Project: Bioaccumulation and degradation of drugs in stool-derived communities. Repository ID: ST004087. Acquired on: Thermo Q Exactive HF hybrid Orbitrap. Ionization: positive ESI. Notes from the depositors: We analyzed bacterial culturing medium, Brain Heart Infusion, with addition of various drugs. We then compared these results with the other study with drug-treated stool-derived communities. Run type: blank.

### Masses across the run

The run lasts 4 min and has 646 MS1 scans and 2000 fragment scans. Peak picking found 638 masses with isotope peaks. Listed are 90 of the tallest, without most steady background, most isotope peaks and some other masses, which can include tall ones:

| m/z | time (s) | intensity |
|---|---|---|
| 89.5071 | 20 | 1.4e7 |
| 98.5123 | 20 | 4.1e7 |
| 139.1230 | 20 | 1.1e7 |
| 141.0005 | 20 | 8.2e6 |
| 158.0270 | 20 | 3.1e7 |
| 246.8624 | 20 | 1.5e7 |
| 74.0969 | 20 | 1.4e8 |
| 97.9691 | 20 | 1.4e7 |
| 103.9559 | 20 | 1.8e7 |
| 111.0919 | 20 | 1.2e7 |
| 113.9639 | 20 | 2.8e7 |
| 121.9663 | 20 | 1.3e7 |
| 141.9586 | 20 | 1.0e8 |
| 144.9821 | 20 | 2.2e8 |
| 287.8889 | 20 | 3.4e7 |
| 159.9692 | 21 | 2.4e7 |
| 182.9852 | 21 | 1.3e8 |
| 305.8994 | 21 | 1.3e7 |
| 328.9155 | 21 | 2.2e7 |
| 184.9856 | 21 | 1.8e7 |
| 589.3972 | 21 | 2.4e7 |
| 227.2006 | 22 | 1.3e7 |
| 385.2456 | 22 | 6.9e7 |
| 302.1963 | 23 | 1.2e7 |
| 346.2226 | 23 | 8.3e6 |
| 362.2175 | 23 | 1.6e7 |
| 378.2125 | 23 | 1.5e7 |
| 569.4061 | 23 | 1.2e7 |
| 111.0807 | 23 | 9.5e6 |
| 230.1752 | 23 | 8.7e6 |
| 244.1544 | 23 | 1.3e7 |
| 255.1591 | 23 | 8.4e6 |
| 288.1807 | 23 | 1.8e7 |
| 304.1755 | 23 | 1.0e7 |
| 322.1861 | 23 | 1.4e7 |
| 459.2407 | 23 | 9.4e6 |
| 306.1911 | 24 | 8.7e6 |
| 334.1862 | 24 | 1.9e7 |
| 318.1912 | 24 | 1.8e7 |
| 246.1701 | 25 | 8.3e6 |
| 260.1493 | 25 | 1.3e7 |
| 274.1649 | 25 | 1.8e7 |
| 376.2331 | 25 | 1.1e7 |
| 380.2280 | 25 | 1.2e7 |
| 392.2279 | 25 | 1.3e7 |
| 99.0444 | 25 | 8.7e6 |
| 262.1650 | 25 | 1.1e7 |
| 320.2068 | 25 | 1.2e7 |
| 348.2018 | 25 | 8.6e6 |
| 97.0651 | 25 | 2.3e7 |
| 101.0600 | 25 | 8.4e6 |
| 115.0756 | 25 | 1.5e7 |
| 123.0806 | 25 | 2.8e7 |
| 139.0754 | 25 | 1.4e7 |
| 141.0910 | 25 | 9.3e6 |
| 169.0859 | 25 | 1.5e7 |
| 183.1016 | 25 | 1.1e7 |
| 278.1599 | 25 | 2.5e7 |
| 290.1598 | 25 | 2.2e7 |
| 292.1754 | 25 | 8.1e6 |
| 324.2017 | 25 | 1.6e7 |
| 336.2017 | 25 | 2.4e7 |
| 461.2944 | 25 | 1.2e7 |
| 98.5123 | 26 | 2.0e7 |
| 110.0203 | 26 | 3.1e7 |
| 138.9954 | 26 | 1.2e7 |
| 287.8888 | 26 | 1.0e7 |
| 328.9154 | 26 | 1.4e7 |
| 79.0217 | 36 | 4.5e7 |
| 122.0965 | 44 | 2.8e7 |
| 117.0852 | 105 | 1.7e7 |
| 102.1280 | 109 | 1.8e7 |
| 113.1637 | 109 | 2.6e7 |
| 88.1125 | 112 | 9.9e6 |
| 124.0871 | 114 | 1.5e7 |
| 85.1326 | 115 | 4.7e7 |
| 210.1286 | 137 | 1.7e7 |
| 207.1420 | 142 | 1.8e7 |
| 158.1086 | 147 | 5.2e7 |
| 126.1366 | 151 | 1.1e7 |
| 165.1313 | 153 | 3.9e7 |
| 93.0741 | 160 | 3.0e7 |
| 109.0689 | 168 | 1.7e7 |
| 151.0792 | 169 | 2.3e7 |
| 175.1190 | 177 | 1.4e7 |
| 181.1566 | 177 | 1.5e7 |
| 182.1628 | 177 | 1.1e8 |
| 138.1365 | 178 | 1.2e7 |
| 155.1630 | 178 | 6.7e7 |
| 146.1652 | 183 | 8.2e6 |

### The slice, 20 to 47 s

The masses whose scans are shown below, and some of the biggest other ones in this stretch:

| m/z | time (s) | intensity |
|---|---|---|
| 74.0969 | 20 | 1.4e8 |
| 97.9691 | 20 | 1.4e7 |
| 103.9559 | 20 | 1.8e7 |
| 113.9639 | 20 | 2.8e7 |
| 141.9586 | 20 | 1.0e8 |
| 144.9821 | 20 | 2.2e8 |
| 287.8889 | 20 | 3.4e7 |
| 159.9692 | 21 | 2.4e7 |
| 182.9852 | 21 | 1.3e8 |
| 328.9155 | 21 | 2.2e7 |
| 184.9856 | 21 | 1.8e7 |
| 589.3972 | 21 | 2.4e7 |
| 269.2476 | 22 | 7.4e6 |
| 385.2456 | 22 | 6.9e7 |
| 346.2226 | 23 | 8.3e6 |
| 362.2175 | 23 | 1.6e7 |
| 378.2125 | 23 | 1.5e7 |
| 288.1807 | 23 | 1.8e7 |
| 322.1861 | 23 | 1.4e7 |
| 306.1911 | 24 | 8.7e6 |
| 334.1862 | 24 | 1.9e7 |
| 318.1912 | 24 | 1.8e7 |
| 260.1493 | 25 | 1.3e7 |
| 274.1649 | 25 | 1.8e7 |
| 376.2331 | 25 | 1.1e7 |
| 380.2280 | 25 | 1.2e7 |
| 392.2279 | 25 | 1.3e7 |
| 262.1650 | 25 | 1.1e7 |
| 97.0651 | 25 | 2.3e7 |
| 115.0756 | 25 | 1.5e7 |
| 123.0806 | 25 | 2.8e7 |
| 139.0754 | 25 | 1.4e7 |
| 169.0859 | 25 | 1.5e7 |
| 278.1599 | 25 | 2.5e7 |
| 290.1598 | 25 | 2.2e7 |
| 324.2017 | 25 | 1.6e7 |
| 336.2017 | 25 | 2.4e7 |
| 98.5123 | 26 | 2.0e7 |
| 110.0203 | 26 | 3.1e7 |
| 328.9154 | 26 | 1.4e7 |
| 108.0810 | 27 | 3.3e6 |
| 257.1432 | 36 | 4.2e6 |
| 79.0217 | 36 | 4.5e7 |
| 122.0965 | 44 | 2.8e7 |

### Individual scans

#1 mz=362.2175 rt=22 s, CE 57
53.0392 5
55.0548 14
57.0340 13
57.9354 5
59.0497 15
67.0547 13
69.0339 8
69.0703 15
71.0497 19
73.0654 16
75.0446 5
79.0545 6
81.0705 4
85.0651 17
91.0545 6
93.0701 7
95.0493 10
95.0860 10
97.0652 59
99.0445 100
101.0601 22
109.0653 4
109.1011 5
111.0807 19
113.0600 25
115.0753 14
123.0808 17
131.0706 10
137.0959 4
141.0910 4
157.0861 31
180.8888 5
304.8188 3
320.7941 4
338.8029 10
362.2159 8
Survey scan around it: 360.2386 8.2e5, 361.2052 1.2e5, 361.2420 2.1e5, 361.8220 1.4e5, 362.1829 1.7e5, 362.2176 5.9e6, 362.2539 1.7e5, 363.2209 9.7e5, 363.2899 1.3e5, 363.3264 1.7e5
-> Likely formula C17H28O7 ([M+NH4]+, ion C17H32NO7+).
Peak assignments:
  53.0392: C4H5+
  55.0548: C4H7+
  57.0340: C3H5O+
  59.0497: C3H7O+
  67.0547: C5H7+
  69.0339: C4H5O+
  69.0703: C5H9+
  71.0497: C4H7O+
  73.0654: C4H9O+
  75.0446: C3H7O2+
  79.0545: C6H7+
  85.0651: C5H9O+
  91.0545: C7H7+
  93.0701: C7H9+
  95.0493: C6H7O+
  95.0860: C7H11+
  97.0652: C6H9O+
  99.0445: C5H7O2+
  101.0601: C5H9O2+
  109.0653: C7H9O+
  109.1011: C8H13+
  111.0807: C7H11O+
  113.0600: C6H9O2+
  115.0753: C6H11O2+
  123.0808: C8H11O+
  131.0706: C6H11O3+
  141.0910: C8H13O2+
  157.0861: C8H13O3+
  362.2159: C17H32NO7+ (precursor)

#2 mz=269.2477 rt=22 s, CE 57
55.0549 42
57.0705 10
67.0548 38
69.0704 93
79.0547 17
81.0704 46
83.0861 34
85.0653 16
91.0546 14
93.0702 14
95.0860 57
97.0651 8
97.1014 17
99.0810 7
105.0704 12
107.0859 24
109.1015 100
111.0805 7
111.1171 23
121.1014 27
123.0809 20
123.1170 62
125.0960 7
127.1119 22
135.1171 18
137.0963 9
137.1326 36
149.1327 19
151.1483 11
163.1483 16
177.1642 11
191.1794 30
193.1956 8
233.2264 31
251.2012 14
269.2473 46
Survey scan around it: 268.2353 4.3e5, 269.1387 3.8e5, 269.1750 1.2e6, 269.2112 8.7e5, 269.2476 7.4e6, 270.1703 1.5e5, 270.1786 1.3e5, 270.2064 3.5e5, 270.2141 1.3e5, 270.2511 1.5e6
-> Likely formula C17H32O2 ([M+H]+, ion C17H33O2+).
Structure candidates for C17H32O2 [M+H]+, most likely first:
  CC(O)CC1C(C)(O)CCC2C(C)(C)CCCC21C (0.16)
  not listed (0.84)
Peak assignments:
  55.0549: C4H7+
  57.0705: C4H9+
  67.0548: C5H7+
  69.0704: C5H9+
  79.0547: C6H7+
  81.0704: C6H9+
  83.0861: C6H11+
  85.0653: C5H9O+
  91.0546: C7H7+
  93.0702: C7H9+
  95.0860: C7H11+
  97.0651: C6H9O+
  97.1014: C7H13+
  99.0810: C6H11O+
  105.0704: C8H9+
  107.0859: C8H11+
  109.1015: C8H13+
  111.0805: C7H11O+
  111.1171: C8H15+
  121.1014: C9H13+
  123.0809: C8H11O+
  123.1170: C9H15+
  125.0960: C8H13O+
  127.1119: C8H15O+
  135.1171: C10H15+
  137.0963: C9H13O+
  137.1326: C10H17+
  151.1483: C11H19+
  191.1794: C14H23+
  193.1956: C14H25+
  233.2264: C17H29+
  269.2473: C17H33O2+ (precursor)

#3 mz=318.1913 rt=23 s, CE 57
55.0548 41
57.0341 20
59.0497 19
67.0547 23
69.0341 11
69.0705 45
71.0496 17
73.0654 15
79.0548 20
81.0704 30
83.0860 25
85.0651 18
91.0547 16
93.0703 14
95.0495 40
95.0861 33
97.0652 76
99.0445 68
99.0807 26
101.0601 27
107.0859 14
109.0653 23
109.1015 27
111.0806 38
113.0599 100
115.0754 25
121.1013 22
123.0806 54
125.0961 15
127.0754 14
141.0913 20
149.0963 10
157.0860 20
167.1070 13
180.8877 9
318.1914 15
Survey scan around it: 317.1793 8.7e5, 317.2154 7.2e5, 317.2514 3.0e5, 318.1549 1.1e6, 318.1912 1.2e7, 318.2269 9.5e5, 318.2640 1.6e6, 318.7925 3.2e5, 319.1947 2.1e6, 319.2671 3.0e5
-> Composition C15H28NO6+; not identified further.
Peak assignments:
  55.0548: C4H7+
  57.0341: C3H5O+
  59.0497: C3H7O+
  67.0547: C5H7+
  69.0341: C4H5O+
  69.0705: C5H9+
  71.0496: C4H7O+
  73.0654: C4H9O+
  79.0548: C6H7+
  81.0704: C6H9+
  83.0860: C6H11+
  85.0651: C5H9O+
  91.0547: C7H7+
  93.0703: C7H9+
  95.0495: C6H7O+
  95.0861: C7H11+
  97.0652: C6H9O+
  99.0445: C5H7O2+
  99.0807: C6H11O+
  101.0601: C5H9O2+
  107.0859: C8H11+
  109.0653: C7H9O+
  109.1015: C8H13+
  111.0806: C7H11O+
  113.0599: C6H9O2+
  115.0754: C6H11O2+
  121.1013: C9H13+
  123.0806: C8H11O+
  125.0961: C8H13O+
  127.0754: C7H11O2+
  141.0913: C8H13O2+
  149.0963: C10H13O+
  157.0860: C8H13O3+
  167.1070: C10H15O2+
  318.1914: C15H28NO6+ (precursor)

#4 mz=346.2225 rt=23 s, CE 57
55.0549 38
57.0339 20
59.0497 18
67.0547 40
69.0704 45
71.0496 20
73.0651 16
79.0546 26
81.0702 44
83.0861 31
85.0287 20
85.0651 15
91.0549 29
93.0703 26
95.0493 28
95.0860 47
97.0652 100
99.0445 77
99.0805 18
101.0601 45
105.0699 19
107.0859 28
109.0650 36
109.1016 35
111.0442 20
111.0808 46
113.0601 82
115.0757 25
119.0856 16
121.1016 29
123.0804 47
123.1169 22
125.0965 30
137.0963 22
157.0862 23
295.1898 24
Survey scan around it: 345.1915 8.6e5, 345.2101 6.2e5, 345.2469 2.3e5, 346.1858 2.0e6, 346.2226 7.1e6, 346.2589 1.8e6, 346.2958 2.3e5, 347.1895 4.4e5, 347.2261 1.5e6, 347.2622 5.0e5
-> Composition C17H32NO6+; not identified further.
Peak assignments:
  55.0549: C4H7+
  57.0339: C3H5O+
  59.0497: C3H7O+
  67.0547: C5H7+
  69.0704: C5H9+
  71.0496: C4H7O+
  73.0651: C4H9O+
  79.0546: C6H7+
  81.0702: C6H9+
  83.0861: C6H11+
  85.0287: C4H5O2+
  85.0651: C5H9O+
  91.0549: C7H7+
  93.0703: C7H9+
  95.0493: C6H7O+
  95.0860: C7H11+
  97.0652: C6H9O+
  99.0445: C5H7O2+
  99.0805: C6H11O+
  101.0601: C5H9O2+
  105.0699: C8H9+
  107.0859: C8H11+
  109.0650: C7H9O+
  109.1016: C8H13+
  111.0442: C6H7O2+
  111.0808: C7H11O+
  113.0601: C6H9O2+
  115.0757: C6H11O2+
  119.0856: C9H11+
  121.1016: C9H13+
  123.0804: C8H11O+
  123.1169: C9H15+
  125.0965: C8H13O+
  137.0963: C9H13O+
  157.0862: C8H13O3+

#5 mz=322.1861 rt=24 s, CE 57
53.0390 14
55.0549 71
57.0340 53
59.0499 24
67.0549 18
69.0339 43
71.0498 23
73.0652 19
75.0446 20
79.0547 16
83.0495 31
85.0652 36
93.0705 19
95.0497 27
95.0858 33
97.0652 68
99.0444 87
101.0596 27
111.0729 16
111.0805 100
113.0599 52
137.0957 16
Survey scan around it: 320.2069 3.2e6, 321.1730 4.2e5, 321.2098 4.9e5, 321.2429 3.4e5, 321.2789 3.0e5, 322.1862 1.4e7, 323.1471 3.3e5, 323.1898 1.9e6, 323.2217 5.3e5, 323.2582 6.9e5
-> Composition C14H28NO7+; not identified further.
Peak assignments:
  53.0390: C4H5+
  55.0549: C4H7+
  57.0340: C3H5O+
  59.0499: C3H7O+
  67.0549: C5H7+
  69.0339: C4H5O+
  71.0498: C4H7O+
  73.0652: C4H9O+
  75.0446: C3H7O2+
  79.0547: C6H7+
  83.0495: C5H7O+
  85.0652: C5H9O+
  93.0705: C7H9+
  95.0497: C6H7O+
  95.0858: C7H11+
  97.0652: C6H9O+
  99.0444: C5H7O2+
  101.0596: C5H9O2+
  111.0805: C7H11O+
  113.0599: C6H9O2+
  137.0957: C9H13O+

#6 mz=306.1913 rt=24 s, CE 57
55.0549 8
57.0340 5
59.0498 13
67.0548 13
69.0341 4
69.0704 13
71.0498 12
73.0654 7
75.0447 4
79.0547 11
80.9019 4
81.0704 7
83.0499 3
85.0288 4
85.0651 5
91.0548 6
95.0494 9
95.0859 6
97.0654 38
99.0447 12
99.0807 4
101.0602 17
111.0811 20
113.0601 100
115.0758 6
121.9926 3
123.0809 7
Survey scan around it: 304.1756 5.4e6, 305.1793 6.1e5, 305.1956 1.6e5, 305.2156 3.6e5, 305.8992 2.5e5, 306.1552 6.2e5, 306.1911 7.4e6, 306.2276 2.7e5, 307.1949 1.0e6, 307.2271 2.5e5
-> Tentative composition C14H28NO6+.
Peak assignments:
  55.0549: C4H7+
  57.0340: C3H5O+
  59.0498: C3H7O+
  67.0548: C5H7+
  69.0704: C5H9+
  71.0498: C4H7O+
  73.0654: C4H9O+
  79.0547: C6H7+
  81.0704: C6H9+
  85.0288: C4H5O2+
  85.0651: C5H9O+
  91.0548: C7H7+
  95.0494: C6H7O+
  95.0859: C7H11+
  97.0654: C6H9O+
  99.0447: C5H7O2+
  101.0602: C5H9O2+
  111.0811: C7H11O+
  113.0601: C6H9O2+
  115.0758: C6H11O2+
  123.0809: C8H11O+

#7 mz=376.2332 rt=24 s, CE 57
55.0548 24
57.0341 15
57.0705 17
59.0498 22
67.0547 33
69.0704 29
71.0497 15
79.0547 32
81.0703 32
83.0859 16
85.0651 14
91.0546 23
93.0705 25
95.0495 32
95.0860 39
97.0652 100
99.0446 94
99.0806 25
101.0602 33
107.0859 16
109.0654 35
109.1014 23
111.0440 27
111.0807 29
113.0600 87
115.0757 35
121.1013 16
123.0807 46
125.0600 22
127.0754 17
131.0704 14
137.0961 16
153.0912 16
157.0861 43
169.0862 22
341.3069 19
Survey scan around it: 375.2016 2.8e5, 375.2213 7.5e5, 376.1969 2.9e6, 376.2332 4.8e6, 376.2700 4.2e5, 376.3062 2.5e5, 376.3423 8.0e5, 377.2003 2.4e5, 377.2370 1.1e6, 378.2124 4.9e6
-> Likely formula C18H30O7 ([M+NH4]+, ion C18H34NO7+).
Peak assignments:
  55.0548: C4H7+
  57.0341: C3H5O+
  57.0705: C4H9+
  59.0498: C3H7O+
  67.0547: C5H7+
  69.0704: C5H9+
  71.0497: C4H7O+
  79.0547: C6H7+
  81.0703: C6H9+
  83.0859: C6H11+
  85.0651: C5H9O+
  91.0546: C7H7+
  93.0705: C7H9+
  95.0495: C6H7O+
  95.0860: C7H11+
  97.0652: C6H9O+
  99.0446: C5H7O2+
  99.0806: C6H11O+
  101.0602: C5H9O2+
  107.0859: C8H11+
  109.0654: C7H9O+
  109.1014: C8H13+
  111.0440: C6H7O2+
  111.0807: C7H11O+
  113.0600: C6H9O2+
  115.0757: C6H11O2+
  121.1013: C9H13+
  123.0807: C8H11O+
  125.0600: C7H9O2+
  127.0754: C7H11O2+
  131.0704: C6H11O3+
  137.0961: C9H13O+
  153.0912: C9H13O2+
  157.0861: C8H13O3+
  169.0862: C9H13O3+

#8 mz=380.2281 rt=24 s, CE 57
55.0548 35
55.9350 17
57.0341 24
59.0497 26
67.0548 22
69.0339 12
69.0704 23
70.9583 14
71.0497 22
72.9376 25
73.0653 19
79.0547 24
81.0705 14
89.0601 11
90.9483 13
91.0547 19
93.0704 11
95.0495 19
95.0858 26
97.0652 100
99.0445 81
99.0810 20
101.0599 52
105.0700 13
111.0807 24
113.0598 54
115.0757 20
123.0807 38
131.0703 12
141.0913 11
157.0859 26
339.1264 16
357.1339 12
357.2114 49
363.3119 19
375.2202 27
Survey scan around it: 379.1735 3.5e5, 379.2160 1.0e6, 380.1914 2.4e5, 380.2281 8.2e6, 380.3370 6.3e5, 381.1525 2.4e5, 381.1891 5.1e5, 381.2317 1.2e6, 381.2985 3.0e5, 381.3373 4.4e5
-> Likely formula C17H30O8 ([M+NH4]+, ion C17H34NO8+).
Peak assignments:
  55.0548: C4H7+
  57.0341: C3H5O+
  59.0497: C3H7O+
  67.0548: C5H7+
  69.0339: C4H5O+
  69.0704: C5H9+
  71.0497: C4H7O+
  73.0653: C4H9O+
  79.0547: C6H7+
  81.0705: C6H9+
  89.0601: C4H9O2+
  91.0547: C7H7+
  93.0704: C7H9+
  95.0495: C6H7O+
  95.0858: C7H11+
  97.0652: C6H9O+
  99.0445: C5H7O2+
  99.0810: C6H11O+
  101.0599: C5H9O2+
  105.0700: C8H9+
  111.0807: C7H11O+
  113.0598: C6H9O2+
  115.0757: C6H11O2+
  123.0807: C8H11O+
  131.0703: C6H11O3+
  141.0913: C8H13O2+
  157.0859: C8H13O3+

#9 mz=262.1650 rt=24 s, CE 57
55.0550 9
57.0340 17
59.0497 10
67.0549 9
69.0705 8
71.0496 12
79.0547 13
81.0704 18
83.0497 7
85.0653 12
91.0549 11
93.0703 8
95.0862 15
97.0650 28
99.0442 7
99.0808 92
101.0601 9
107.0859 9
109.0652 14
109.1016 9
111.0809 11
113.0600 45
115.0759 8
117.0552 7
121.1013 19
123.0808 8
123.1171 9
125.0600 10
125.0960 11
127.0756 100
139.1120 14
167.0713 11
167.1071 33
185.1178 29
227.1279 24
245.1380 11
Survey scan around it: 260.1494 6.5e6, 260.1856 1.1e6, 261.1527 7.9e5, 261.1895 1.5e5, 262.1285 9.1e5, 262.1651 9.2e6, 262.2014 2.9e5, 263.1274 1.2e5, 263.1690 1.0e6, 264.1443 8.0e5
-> Composition C12H24NO5+; not identified further.
Peak assignments:
  55.0550: C4H7+
  57.0340: C3H5O+
  59.0497: C3H7O+
  67.0549: C5H7+
  69.0705: C5H9+
  71.0496: C4H7O+
  79.0547: C6H7+
  81.0704: C6H9+
  83.0497: C5H7O+
  85.0653: C5H9O+
  91.0549: C7H7+
  93.0703: C7H9+
  95.0862: C7H11+
  97.0650: C6H9O+
  99.0442: C5H7O2+
  99.0808: C6H11O+
  101.0601: C5H9O2+
  107.0859: C8H11+
  109.0652: C7H9O+
  109.1016: C8H13+
  111.0809: C7H11O+
  113.0600: C6H9O2+
  115.0759: C6H11O2+
  117.0552: C5H9O3+
  121.1013: C9H13+
  123.0808: C8H11O+
  123.1171: C9H15+
  125.0600: C7H9O2+
  125.0960: C8H13O+
  127.0756: C7H11O2+
  139.1120: C9H15O+
  167.0713: C9H11O3+
  167.1071: C10H15O2+
  185.1178: C10H17O3+
  227.1279: C12H19O4+

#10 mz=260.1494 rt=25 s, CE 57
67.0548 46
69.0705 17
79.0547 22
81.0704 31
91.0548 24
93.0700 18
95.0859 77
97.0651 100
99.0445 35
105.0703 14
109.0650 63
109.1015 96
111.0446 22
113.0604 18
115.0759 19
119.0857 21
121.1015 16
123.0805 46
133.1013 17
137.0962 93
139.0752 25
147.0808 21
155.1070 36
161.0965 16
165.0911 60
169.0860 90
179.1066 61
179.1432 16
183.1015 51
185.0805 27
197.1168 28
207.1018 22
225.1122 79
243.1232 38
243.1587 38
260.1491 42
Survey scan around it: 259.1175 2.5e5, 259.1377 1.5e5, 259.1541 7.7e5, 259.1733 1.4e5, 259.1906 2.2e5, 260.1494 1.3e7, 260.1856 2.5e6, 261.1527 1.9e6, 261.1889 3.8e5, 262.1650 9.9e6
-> Composition C12H22NO5+; not identified further.
Peak assignments:
  67.0548: C5H7+
  69.0705: C5H9+
  79.0547: C6H7+
  81.0704: C6H9+
  91.0548: C7H7+
  93.0700: C7H9+
  95.0859: C7H11+
  97.0651: C6H9O+
  99.0445: C5H7O2+
  105.0703: C8H9+
  109.0650: C7H9O+
  109.1015: C8H13+
  111.0446: C6H7O2+
  113.0604: C6H9O2+
  115.0759: C6H11O2+
  119.0857: C9H11+
  121.1015: C9H13+
  123.0805: C8H11O+
  133.1013: C10H13+
  137.0962: C9H13O+
  139.0752: C8H11O2+
  147.0808: C10H11O+
  155.1070: C9H15O2+
  161.0965: C11H13O+
  165.0911: C10H13O2+
  169.0860: C9H13O3+
  179.1066: C11H15O2+
  183.1015: C10H15O3+
  207.1018: C12H15O3+
  225.1122: C12H17O4+
  243.1232: C12H19O5+
  260.1491: C12H22NO5+ (precursor)

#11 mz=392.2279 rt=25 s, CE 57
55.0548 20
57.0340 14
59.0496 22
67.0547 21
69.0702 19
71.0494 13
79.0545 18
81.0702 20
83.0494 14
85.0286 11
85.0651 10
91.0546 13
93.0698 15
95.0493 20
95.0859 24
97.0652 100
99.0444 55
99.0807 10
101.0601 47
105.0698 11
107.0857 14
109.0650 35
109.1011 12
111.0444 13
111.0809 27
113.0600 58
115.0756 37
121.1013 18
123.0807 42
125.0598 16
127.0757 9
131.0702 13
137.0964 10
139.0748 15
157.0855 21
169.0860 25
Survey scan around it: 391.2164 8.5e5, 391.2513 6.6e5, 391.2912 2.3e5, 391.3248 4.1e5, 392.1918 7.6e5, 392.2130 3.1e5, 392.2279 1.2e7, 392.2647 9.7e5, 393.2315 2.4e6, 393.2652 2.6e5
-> Likely formula C18H30O8 ([M+NH4]+, ion C18H34NO8+).
Structure candidates for C18H30O8 [M+NH4]+, most likely first:
  CC(OCC1CO1)C(OCC1CO1)C(OCC1CO1)C(C)OCC1CO1 (0.07)
  C(OCC(COCC1CO1)C(COCC1CO1)COCC1CO1)C1CO1 (0.04)
  not listed (0.89)
Peak assignments:
  55.0548: C4H7+
  57.0340: C3H5O+
  59.0496: C3H7O+
  67.0547: C5H7+
  69.0702: C5H9+
  71.0494: C4H7O+
  79.0545: C6H7+
  81.0702: C6H9+
  83.0494: C5H7O+
  85.0286: C4H5O2+
  85.0651: C5H9O+
  91.0546: C7H7+
  93.0698: C7H9+
  95.0493: C6H7O+
  95.0859: C7H11+
  97.0652: C6H9O+
  99.0444: C5H7O2+
  99.0807: C6H11O+
  101.0601: C5H9O2+
  105.0698: C8H9+
  107.0857: C8H11+
  109.0650: C7H9O+
  109.1011: C8H13+
  111.0444: C6H7O2+
  111.0809: C7H11O+
  113.0600: C6H9O2+
  115.0756: C6H11O2+
  121.1013: C9H13+
  123.0807: C8H11O+
  125.0598: C7H9O2+
  127.0757: C7H11O2+
  131.0702: C6H11O3+
  137.0964: C9H13O+
  157.0855: C8H13O3+
  169.0860: C9H13O3+

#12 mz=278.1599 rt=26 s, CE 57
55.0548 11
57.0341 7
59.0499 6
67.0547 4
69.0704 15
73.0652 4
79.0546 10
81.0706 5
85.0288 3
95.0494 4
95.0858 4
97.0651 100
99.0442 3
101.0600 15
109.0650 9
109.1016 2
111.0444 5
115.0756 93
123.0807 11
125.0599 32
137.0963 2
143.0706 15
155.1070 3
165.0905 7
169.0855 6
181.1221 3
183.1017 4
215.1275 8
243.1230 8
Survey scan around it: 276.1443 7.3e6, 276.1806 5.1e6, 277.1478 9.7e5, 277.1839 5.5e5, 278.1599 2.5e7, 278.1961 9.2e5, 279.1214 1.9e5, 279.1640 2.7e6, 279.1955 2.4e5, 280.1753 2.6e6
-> Likely formula C12H20O6 ([M+NH4]+, ion C12H24NO6+).
Peak assignments:
  55.0548: C4H7+
  57.0341: C3H5O+
  59.0499: C3H7O+
  69.0704: C5H9+
  79.0546: C6H7+
  81.0706: C6H9+
  95.0858: C7H11+
  97.0651: C6H9O+
  101.0600: C5H9O2+
  109.0650: C7H9O+
  111.0444: C6H7O2+
  115.0756: C6H11O2+
  123.0807: C8H11O+
  125.0599: C7H9O2+
  143.0706: C7H11O3+
  169.0855: C9H13O3+
  215.1275: C11H19O4+
  243.1230: C12H19O5+

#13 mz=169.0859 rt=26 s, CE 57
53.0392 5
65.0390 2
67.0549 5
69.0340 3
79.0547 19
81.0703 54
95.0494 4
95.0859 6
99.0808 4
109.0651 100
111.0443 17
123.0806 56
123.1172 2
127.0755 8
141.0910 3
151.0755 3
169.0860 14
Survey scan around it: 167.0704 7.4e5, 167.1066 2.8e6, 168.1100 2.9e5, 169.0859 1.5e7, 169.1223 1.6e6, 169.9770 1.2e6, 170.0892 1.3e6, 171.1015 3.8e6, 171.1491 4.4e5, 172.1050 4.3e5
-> Appears at about the same time as scan 11, which has this ion among its fragments, so it may be a piece formed before the scan. Without that clue: Composition C9H13O3+; not identified further.
Peak assignments:
  53.0392: C4H5+
  67.0549: C5H7+
  79.0547: C6H7+
  81.0703: C6H9+
  95.0494: C6H7O+
  95.0859: C7H11+
  99.0808: C6H11O+
  109.0651: C7H9O+
  111.0443: C6H7O2+
  123.0806: C8H11O+
  127.0755: C7H11O2+
  169.0860: C9H13O3+ (precursor)

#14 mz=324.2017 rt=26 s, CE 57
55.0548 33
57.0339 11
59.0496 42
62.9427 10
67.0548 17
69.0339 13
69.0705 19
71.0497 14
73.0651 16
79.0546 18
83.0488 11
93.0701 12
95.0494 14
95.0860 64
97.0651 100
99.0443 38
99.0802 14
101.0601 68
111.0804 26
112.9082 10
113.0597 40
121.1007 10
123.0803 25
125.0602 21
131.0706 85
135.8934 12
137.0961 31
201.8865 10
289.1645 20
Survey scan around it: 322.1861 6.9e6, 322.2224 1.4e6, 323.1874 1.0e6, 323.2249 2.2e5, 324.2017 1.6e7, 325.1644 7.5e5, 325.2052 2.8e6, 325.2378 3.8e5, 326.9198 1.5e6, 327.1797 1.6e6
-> Likely formula C14H26O7 ([M+NH4]+, ion C14H30NO7+).
Peak assignments:
  55.0548: C4H7+
  57.0339: C3H5O+
  59.0496: C3H7O+
  67.0548: C5H7+
  69.0339: C4H5O+
  69.0705: C5H9+
  71.0497: C4H7O+
  73.0651: C4H9O+
  79.0546: C6H7+
  83.0488: C5H7O+
  93.0701: C7H9+
  95.0494: C6H7O+
  95.0860: C7H11+
  97.0651: C6H9O+
  99.0443: C5H7O2+
  99.0802: C6H11O+
  101.0601: C5H9O2+
  111.0804: C7H11O+
  113.0597: C6H9O2+
  121.1007: C9H13+
  123.0803: C8H11O+
  125.0602: C7H9O2+
  131.0706: C6H11O3+
  137.0961: C9H13O+

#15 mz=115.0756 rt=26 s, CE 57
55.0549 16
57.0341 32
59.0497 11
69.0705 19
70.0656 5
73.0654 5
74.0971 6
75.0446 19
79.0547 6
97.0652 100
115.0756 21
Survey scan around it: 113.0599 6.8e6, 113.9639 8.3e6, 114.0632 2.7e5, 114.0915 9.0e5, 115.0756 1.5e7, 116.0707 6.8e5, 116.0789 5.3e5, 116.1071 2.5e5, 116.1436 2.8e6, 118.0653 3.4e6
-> Appears at about the same time as scan 8, which has this ion among its fragments, so it may be a piece formed before the scan. Going by this scan only: Composition C6H11O2+; not identified further.
Peak assignments:
  55.0549: C4H7+
  57.0341: C3H5O+
  59.0497: C3H7O+
  69.0705: C5H9+
  73.0654: C4H9O+
  75.0446: C3H7O2+
  79.0547: C6H7+
  97.0652: C6H9O+
  115.0756: C6H11O2+ (precursor)

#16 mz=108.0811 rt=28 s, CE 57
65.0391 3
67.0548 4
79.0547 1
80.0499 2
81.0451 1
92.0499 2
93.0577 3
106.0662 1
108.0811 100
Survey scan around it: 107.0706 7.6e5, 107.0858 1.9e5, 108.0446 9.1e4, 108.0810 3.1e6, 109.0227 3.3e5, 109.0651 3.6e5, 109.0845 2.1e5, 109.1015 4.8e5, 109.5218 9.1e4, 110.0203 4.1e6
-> Composition C7H10N+; not identified further. Likely class: Pyridines and derivatives.
Peak assignments:
  65.0391: C5H5+
  67.0548: C5H7+
  79.0547: C6H7+
  80.0499: C5H6N+
  92.0499: C6H6N+
  93.0577: C6H7N+•
  108.0811: C7H10N+ (precursor)

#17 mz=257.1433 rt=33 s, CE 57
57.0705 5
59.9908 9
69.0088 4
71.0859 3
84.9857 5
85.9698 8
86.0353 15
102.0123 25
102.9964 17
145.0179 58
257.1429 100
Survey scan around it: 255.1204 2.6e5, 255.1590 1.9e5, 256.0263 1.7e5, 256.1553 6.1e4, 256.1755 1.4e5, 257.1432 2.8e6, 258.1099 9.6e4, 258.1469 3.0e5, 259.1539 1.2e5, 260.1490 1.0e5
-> Likely formula C11H20N4OS ([M+H]+, ion C11H21N4OS+).
Structure candidates for C11H20N4OS [M+H]+, most likely first:
  CCCCCCCCSc1nc(N)[nH]c(=O)n1 (in silico) (0.10)
  CCCCCCCCOc1nc(=S)nc(N)[nH]1 (in silico) (0.04)
  not listed (0.86)
Peak assignments:
  57.0705: C4H9+
  59.9908: CH2NS+
  69.0088: C2HN2O+
  71.0859: C5H11+
  84.9857: C2HN2S+
  85.9698: C2NOS+
  102.9964: C2H3N2OS+
  257.1429: C11H21N4OS+ (precursor)

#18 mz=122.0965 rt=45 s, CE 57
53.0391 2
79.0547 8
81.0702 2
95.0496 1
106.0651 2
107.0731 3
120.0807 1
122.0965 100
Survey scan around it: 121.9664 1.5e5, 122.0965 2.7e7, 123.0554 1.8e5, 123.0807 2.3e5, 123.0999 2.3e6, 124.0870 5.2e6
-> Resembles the [M+H]+ spectrum of 3,5-Dimethylpyridine (Cc1cncc(C)c1, m/z 108.0808); the precursor differs by +CH2. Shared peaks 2, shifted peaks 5. Formula C8H11N, [M+H]+. Suggests one more CH2 (methylated form or homolog). The link is tentative.
Peak assignments:
  53.0391: C4H5+
  79.0547: C6H7+
  81.0702: C6H9+
  106.0651: C7H8N+
  107.0731: C7H9N+•
  122.0965: C8H12N+ (precursor)

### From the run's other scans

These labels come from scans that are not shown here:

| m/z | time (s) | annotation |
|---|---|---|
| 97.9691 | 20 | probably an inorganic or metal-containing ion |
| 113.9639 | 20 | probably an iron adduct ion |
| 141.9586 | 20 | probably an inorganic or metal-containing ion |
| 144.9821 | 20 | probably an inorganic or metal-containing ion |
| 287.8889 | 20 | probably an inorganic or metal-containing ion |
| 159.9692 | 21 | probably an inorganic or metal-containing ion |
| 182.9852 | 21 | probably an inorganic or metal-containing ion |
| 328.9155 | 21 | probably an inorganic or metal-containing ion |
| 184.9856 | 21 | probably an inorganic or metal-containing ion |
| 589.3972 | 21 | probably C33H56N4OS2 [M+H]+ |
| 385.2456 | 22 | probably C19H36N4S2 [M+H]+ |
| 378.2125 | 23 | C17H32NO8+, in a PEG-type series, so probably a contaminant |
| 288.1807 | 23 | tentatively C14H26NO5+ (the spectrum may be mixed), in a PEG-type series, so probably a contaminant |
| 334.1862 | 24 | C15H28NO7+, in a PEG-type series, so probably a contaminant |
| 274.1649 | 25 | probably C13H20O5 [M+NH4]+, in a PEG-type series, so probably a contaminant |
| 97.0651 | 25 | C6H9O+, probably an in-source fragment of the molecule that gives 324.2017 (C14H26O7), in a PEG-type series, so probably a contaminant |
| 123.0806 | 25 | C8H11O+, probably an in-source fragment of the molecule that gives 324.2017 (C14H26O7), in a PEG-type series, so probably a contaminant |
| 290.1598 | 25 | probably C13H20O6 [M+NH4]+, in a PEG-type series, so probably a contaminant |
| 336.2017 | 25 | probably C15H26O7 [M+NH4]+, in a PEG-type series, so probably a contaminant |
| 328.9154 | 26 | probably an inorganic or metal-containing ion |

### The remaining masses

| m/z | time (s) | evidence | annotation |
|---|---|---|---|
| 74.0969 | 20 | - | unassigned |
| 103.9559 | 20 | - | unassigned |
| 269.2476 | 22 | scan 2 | probably C17H32O2 [M+H]+ |
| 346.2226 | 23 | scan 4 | C17H32NO6+, in a PEG-type series, so probably a contaminant |
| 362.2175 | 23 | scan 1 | probably C17H28O7 [M+NH4]+, in a PEG-type series, so probably a contaminant |
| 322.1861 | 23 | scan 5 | C14H28NO7+, in a PEG-type series, so probably a contaminant |
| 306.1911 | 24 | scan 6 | tentatively C14H28NO6+, in a PEG-type series, so probably a contaminant |
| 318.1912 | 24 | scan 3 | C15H28NO6+, in a PEG-type series, so probably a contaminant |
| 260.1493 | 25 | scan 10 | C12H22NO5+, in a PEG-type series, so probably a contaminant |
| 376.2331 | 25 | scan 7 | probably C18H30O7 [M+NH4]+, in a PEG-type series, so probably a contaminant |
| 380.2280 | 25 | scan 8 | probably C17H30O8 [M+NH4]+, in a PEG-type series, so probably a contaminant |
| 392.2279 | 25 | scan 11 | probably C18H30O8 [M+NH4]+, in a PEG-type series, so probably a contaminant |
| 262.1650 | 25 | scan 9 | C12H24NO5+, in a PEG-type series, so probably a contaminant |
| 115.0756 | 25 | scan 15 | C6H11O2+, in a PEG-type series, so probably a contaminant |
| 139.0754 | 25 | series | likely an ethoxylated polymer, in a series 44.026 Da apart in neutral mass |
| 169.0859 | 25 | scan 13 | C9H13O3+, in a PEG-type series, so probably a contaminant |
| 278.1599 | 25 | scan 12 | probably C12H20O6 [M+NH4]+, in a PEG-type series, so probably a contaminant |
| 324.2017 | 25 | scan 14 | probably C14H26O7 [M+NH4]+, in a PEG-type series, so probably a contaminant |
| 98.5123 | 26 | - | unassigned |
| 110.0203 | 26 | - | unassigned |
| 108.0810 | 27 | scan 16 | C7H10N+ |
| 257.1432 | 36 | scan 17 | probably C11H20N4OS [M+H]+ |
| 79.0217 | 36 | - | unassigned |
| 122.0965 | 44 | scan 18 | probably C8H11N [M+H]+ |

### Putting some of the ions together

- At 25 s, 3 masses probably come from one molecule, C14H26O7, in a PEG-type series, so probably a contaminant: 324.2017 [M+NH4]+, 97.0651 fragment and 123.0806 fragment.